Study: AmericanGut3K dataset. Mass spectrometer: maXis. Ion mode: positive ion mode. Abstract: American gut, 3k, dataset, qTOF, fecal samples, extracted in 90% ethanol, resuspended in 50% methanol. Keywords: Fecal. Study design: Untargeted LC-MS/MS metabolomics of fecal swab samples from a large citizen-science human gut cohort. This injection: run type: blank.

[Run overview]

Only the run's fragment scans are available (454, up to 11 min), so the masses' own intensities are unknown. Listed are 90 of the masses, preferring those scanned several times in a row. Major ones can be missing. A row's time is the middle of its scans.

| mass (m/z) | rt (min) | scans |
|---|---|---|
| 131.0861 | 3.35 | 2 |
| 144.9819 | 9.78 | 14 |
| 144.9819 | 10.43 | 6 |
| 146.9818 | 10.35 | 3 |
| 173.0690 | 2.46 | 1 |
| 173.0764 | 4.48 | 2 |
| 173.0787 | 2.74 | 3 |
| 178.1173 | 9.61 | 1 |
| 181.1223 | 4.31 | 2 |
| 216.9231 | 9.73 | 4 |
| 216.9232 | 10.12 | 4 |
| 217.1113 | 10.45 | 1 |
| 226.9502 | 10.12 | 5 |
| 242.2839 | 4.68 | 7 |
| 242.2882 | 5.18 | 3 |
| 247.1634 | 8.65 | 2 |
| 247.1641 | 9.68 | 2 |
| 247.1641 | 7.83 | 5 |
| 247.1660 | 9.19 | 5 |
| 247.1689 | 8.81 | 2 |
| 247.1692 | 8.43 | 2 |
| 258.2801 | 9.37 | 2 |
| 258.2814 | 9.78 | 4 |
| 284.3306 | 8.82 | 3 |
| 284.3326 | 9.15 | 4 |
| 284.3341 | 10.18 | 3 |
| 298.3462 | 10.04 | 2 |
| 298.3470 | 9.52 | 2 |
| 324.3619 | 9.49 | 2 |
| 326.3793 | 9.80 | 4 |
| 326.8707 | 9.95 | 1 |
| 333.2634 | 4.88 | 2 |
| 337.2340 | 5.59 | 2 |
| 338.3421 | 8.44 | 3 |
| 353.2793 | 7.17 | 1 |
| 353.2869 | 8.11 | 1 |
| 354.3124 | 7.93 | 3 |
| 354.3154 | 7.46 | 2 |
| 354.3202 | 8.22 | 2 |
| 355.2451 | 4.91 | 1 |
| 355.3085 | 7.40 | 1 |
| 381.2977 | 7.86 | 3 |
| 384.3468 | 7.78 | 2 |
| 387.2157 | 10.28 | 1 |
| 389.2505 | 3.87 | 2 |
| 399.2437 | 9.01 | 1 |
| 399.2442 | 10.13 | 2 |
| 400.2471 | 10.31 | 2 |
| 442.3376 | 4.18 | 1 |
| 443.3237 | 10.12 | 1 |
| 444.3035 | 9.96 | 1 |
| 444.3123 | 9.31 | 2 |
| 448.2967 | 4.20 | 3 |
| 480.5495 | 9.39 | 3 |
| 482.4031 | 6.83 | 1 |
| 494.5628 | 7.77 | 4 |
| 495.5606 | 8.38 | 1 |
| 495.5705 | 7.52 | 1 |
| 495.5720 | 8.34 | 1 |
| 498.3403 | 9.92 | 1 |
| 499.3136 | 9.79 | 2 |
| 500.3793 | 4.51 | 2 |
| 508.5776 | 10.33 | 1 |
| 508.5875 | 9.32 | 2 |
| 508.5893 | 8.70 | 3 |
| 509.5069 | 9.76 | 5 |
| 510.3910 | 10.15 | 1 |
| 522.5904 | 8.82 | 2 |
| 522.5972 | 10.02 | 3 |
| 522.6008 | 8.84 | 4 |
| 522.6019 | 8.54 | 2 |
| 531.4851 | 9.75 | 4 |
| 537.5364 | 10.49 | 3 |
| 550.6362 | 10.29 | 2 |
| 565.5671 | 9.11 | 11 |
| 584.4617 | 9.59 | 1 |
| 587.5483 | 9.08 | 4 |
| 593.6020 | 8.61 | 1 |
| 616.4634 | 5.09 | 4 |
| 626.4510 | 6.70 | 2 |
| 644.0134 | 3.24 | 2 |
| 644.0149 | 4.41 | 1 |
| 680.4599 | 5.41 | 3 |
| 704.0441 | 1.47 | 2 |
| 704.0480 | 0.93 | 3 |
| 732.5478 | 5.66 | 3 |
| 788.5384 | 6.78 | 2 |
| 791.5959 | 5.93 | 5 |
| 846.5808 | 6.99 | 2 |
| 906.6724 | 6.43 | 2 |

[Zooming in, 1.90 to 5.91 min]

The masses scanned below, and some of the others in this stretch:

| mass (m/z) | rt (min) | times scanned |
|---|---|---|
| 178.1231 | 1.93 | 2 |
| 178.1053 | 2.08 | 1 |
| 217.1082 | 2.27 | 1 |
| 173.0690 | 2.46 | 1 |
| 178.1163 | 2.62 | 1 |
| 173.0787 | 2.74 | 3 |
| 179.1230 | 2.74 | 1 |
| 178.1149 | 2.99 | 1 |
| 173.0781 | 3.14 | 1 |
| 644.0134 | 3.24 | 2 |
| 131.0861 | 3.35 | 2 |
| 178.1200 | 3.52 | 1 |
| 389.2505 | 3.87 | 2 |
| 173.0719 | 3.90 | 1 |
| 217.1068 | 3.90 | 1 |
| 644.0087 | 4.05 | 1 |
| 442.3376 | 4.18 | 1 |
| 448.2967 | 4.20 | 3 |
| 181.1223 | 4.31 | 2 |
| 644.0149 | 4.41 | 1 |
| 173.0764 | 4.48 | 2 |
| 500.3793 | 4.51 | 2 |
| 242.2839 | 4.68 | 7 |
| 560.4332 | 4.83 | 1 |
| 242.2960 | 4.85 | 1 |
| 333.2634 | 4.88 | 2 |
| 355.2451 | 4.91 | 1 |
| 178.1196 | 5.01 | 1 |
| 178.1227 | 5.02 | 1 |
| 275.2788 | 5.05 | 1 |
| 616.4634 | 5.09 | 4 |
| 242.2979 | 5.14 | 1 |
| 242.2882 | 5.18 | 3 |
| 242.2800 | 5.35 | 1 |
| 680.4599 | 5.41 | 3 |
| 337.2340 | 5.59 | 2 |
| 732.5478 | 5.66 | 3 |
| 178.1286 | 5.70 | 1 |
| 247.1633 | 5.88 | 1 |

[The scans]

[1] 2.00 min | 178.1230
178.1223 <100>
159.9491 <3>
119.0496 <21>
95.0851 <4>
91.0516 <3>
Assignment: Ion formula C11H16NO+; adduct and structure open.
Assigned peaks: 95.0851 C7H11+; 119.0496 C8H7O+; 178.1223 precursor

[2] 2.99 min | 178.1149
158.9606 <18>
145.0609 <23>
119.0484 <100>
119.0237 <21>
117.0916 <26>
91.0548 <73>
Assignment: Unassigned.

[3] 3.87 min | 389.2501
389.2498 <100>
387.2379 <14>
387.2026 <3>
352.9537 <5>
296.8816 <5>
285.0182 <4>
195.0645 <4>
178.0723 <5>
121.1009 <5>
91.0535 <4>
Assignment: Fragments with one fitting formula: 121.1009 C9H13+, 91.0535 C7H7+.

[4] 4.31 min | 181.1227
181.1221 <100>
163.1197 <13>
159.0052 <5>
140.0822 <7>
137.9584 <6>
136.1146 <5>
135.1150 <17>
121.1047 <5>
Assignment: Ion C11H17O2+, likely [M+H]+ of C11H16O2; structure open.

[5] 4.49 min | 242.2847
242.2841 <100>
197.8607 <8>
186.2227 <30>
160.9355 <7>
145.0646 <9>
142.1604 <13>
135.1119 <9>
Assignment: Ion formula probably C16H36N+. This scan alone may not settle the call.

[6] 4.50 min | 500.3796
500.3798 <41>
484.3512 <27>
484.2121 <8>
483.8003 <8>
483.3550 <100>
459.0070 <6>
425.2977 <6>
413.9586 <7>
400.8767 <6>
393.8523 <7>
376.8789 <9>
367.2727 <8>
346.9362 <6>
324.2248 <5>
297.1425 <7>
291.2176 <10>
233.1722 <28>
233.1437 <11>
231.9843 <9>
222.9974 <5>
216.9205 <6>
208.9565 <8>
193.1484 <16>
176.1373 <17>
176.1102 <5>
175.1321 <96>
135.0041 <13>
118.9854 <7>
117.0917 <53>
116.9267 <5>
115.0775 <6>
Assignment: Ion formula probably C24H54NO9+. This scan alone may not settle the call.

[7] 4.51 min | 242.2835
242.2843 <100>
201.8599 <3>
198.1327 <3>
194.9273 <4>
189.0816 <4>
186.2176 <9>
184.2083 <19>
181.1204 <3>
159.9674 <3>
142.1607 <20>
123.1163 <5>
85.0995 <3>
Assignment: Ion formula C16H36N+; adduct and structure open. This scan alone may not settle the call.

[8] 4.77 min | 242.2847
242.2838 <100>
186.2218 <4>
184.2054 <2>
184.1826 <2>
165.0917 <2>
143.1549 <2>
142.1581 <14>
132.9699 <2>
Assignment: [M]+ of C16H36N, probably Tetrabutylammonium, CCCC[N+](CCCC)(CCCC)CCCC. Class: Organonitrogen compounds.
Ranked candidates for C16H36N [M]+: Tetrabutylammonium, CCCC[N+](CCCC)(CCCC)CCCC, p=84%; something else, p=16%
Assigned peaks: 142.1581 C9H20N+; 184.2054 C12H26N+; 186.2218 C12H28N+; 242.2838 precursor

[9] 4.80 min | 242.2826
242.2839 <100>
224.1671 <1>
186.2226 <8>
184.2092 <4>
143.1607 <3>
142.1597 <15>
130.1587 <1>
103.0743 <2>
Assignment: Ion formula C16H36N+; adduct and structure open. This scan alone may not settle the call.

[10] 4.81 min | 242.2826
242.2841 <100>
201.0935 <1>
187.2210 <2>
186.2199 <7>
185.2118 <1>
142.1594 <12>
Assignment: [M]+ of C16H36N, probably Tetrabutylammonium, CCCC[N+](CCCC)(CCCC)CCCC.
Ranked candidates for C16H36N [M]+: Tetrabutylammonium, CCCC[N+](CCCC)(CCCC)CCCC, p=76%; something else, p=24%
Assigned peaks: 142.1594 C9H20N+; 242.2841 precursor

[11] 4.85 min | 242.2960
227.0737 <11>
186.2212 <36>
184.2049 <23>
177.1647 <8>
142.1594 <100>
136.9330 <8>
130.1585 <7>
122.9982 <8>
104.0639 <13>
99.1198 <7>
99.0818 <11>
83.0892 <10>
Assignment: No confident match or formula.

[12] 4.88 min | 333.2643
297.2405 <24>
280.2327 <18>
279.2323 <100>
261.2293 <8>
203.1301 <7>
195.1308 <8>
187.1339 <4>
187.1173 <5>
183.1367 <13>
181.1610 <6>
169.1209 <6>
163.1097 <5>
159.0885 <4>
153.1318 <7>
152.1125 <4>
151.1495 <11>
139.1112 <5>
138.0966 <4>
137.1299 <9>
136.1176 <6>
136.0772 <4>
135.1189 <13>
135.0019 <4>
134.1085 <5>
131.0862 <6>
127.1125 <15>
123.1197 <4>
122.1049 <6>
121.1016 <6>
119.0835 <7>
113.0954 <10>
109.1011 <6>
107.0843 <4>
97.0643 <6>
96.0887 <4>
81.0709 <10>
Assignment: Ion C18H37O5+, likely [M+H]+ of C18H36O5; structure open. This scan alone may not settle the call.
Ranked candidates for C18H36O5 [M+H]+: 9,10,12-trihydroxyoctadecanoic acid, CCCCCCC(O)CC(O)C(O)CCCCCCCC(=O)O, p=8%; Isophloionolic acid, O=C(O)CCCCCCCC(O)C(O)CCCCCCCCO, p=4%; something else, p=88%
Assigned peaks: 97.0643 C6H9O+; 109.1011 C8H13+; 113.0954 C7H13O+; 121.1016 C9H13+; 127.1125 C8H15O+; 131.0862 C10H11+; 139.1112 C9H15O+; 169.1209 C10H17O2+; 183.1367 C11H19O2+; 279.2323 C18H31O2+; 297.2405 C18H33O3+

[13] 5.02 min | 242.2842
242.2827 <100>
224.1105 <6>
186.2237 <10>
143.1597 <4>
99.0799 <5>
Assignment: Ion formula C16H36N+; adduct and structure open.

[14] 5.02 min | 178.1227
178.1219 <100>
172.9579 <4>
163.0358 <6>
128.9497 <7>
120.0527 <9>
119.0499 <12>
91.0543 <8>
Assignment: Ion formula C11H16NO+; adduct and structure open.

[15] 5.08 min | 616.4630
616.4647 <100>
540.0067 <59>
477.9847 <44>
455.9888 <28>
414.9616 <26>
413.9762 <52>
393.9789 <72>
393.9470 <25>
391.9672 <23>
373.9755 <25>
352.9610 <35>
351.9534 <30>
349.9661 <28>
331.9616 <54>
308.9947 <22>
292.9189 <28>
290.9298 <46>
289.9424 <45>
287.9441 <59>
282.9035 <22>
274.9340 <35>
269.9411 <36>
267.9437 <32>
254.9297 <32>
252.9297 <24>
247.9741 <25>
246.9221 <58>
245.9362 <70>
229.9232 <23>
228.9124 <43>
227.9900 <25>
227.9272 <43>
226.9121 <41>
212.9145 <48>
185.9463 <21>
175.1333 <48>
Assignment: Ion formula probably C30H66NO11+. This scan alone may not settle the call. Some main peaks are unassigned, so the spectrum may be mixed.

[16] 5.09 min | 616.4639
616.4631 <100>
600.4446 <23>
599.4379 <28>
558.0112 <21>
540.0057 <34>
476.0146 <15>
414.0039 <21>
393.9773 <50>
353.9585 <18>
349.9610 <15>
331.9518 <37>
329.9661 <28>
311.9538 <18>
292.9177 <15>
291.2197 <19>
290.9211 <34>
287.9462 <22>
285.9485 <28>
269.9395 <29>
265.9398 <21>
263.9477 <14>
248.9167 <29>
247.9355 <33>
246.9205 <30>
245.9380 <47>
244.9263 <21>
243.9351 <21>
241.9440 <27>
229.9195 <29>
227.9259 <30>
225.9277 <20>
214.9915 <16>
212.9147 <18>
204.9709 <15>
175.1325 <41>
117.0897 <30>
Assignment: Ion formula probably C30H66NO11+. This scan alone may not settle the call. Some main peaks are unassigned, so the spectrum may be mixed.

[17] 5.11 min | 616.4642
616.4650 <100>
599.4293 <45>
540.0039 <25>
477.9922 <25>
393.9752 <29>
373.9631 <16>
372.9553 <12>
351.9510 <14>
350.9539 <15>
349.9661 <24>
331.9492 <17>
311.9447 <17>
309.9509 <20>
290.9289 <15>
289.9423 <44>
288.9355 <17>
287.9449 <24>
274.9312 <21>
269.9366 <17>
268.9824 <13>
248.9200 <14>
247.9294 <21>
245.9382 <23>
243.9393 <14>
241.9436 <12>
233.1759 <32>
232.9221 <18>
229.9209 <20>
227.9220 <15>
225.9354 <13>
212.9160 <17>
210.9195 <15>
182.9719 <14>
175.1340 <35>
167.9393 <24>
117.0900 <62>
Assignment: Ion formula probably C30H66NO11+. This scan alone may not settle the call. Some main peaks are unassigned, so the spectrum may be mixed.

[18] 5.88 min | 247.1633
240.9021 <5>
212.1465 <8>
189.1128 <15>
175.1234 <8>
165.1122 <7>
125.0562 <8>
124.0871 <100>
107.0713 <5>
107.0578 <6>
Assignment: The ion at 124.0871 would be the monomer if this is a proton-bound dimer. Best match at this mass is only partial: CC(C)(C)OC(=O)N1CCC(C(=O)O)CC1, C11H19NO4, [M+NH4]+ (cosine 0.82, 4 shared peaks).

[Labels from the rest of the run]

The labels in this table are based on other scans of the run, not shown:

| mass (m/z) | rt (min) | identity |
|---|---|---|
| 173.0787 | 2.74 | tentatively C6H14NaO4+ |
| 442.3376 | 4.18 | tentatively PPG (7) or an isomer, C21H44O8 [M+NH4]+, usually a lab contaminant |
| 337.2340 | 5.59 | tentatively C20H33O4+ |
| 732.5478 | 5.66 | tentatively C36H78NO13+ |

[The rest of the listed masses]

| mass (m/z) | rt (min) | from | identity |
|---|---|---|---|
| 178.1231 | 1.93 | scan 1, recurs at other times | C11H16NO+ (perhaps background, or a peak's tail) |
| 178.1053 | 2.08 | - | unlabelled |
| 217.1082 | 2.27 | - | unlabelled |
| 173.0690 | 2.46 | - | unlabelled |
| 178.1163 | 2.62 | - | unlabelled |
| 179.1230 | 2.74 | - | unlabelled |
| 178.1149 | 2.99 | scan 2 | unlabelled |
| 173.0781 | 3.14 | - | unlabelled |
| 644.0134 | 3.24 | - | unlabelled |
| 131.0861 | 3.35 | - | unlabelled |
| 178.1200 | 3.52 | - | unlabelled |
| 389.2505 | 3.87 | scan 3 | unlabelled |
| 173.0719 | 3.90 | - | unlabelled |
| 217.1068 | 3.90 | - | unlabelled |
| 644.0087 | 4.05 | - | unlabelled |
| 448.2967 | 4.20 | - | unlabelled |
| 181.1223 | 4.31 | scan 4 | probably C11H16O2 [M+H]+ |
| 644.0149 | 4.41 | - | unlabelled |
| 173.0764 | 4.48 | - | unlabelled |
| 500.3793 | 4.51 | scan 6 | tentatively C24H54NO9+ |
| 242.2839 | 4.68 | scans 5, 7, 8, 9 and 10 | likely Tetrabutylammonium, C16H36N [M]+, usually a lab contaminant |
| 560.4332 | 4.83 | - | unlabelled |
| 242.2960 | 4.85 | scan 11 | unlabelled |
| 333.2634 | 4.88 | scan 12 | probably C18H36O5 [M+H]+ |
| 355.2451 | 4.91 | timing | probably [M+Na]+ of the molecule that gives 333.2634 (C18H36O5) |
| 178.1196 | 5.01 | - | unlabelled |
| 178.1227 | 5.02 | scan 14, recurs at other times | probably C11H16NO+ (perhaps background, or a peak's tail) |
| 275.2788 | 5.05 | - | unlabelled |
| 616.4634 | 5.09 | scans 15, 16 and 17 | tentatively C30H66NO11+ (the spectrum may be mixed) |
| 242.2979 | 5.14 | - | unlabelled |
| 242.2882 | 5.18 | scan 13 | probably C16H36N+ |
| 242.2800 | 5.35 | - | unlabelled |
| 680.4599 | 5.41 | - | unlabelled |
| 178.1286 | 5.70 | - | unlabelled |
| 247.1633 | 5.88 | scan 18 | unlabelled |

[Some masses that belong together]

- At 4.88 min, 2 masses probably come from one molecule, C18H36O5: 333.2634 [M+H]+ and 355.2451 [M+Na]+.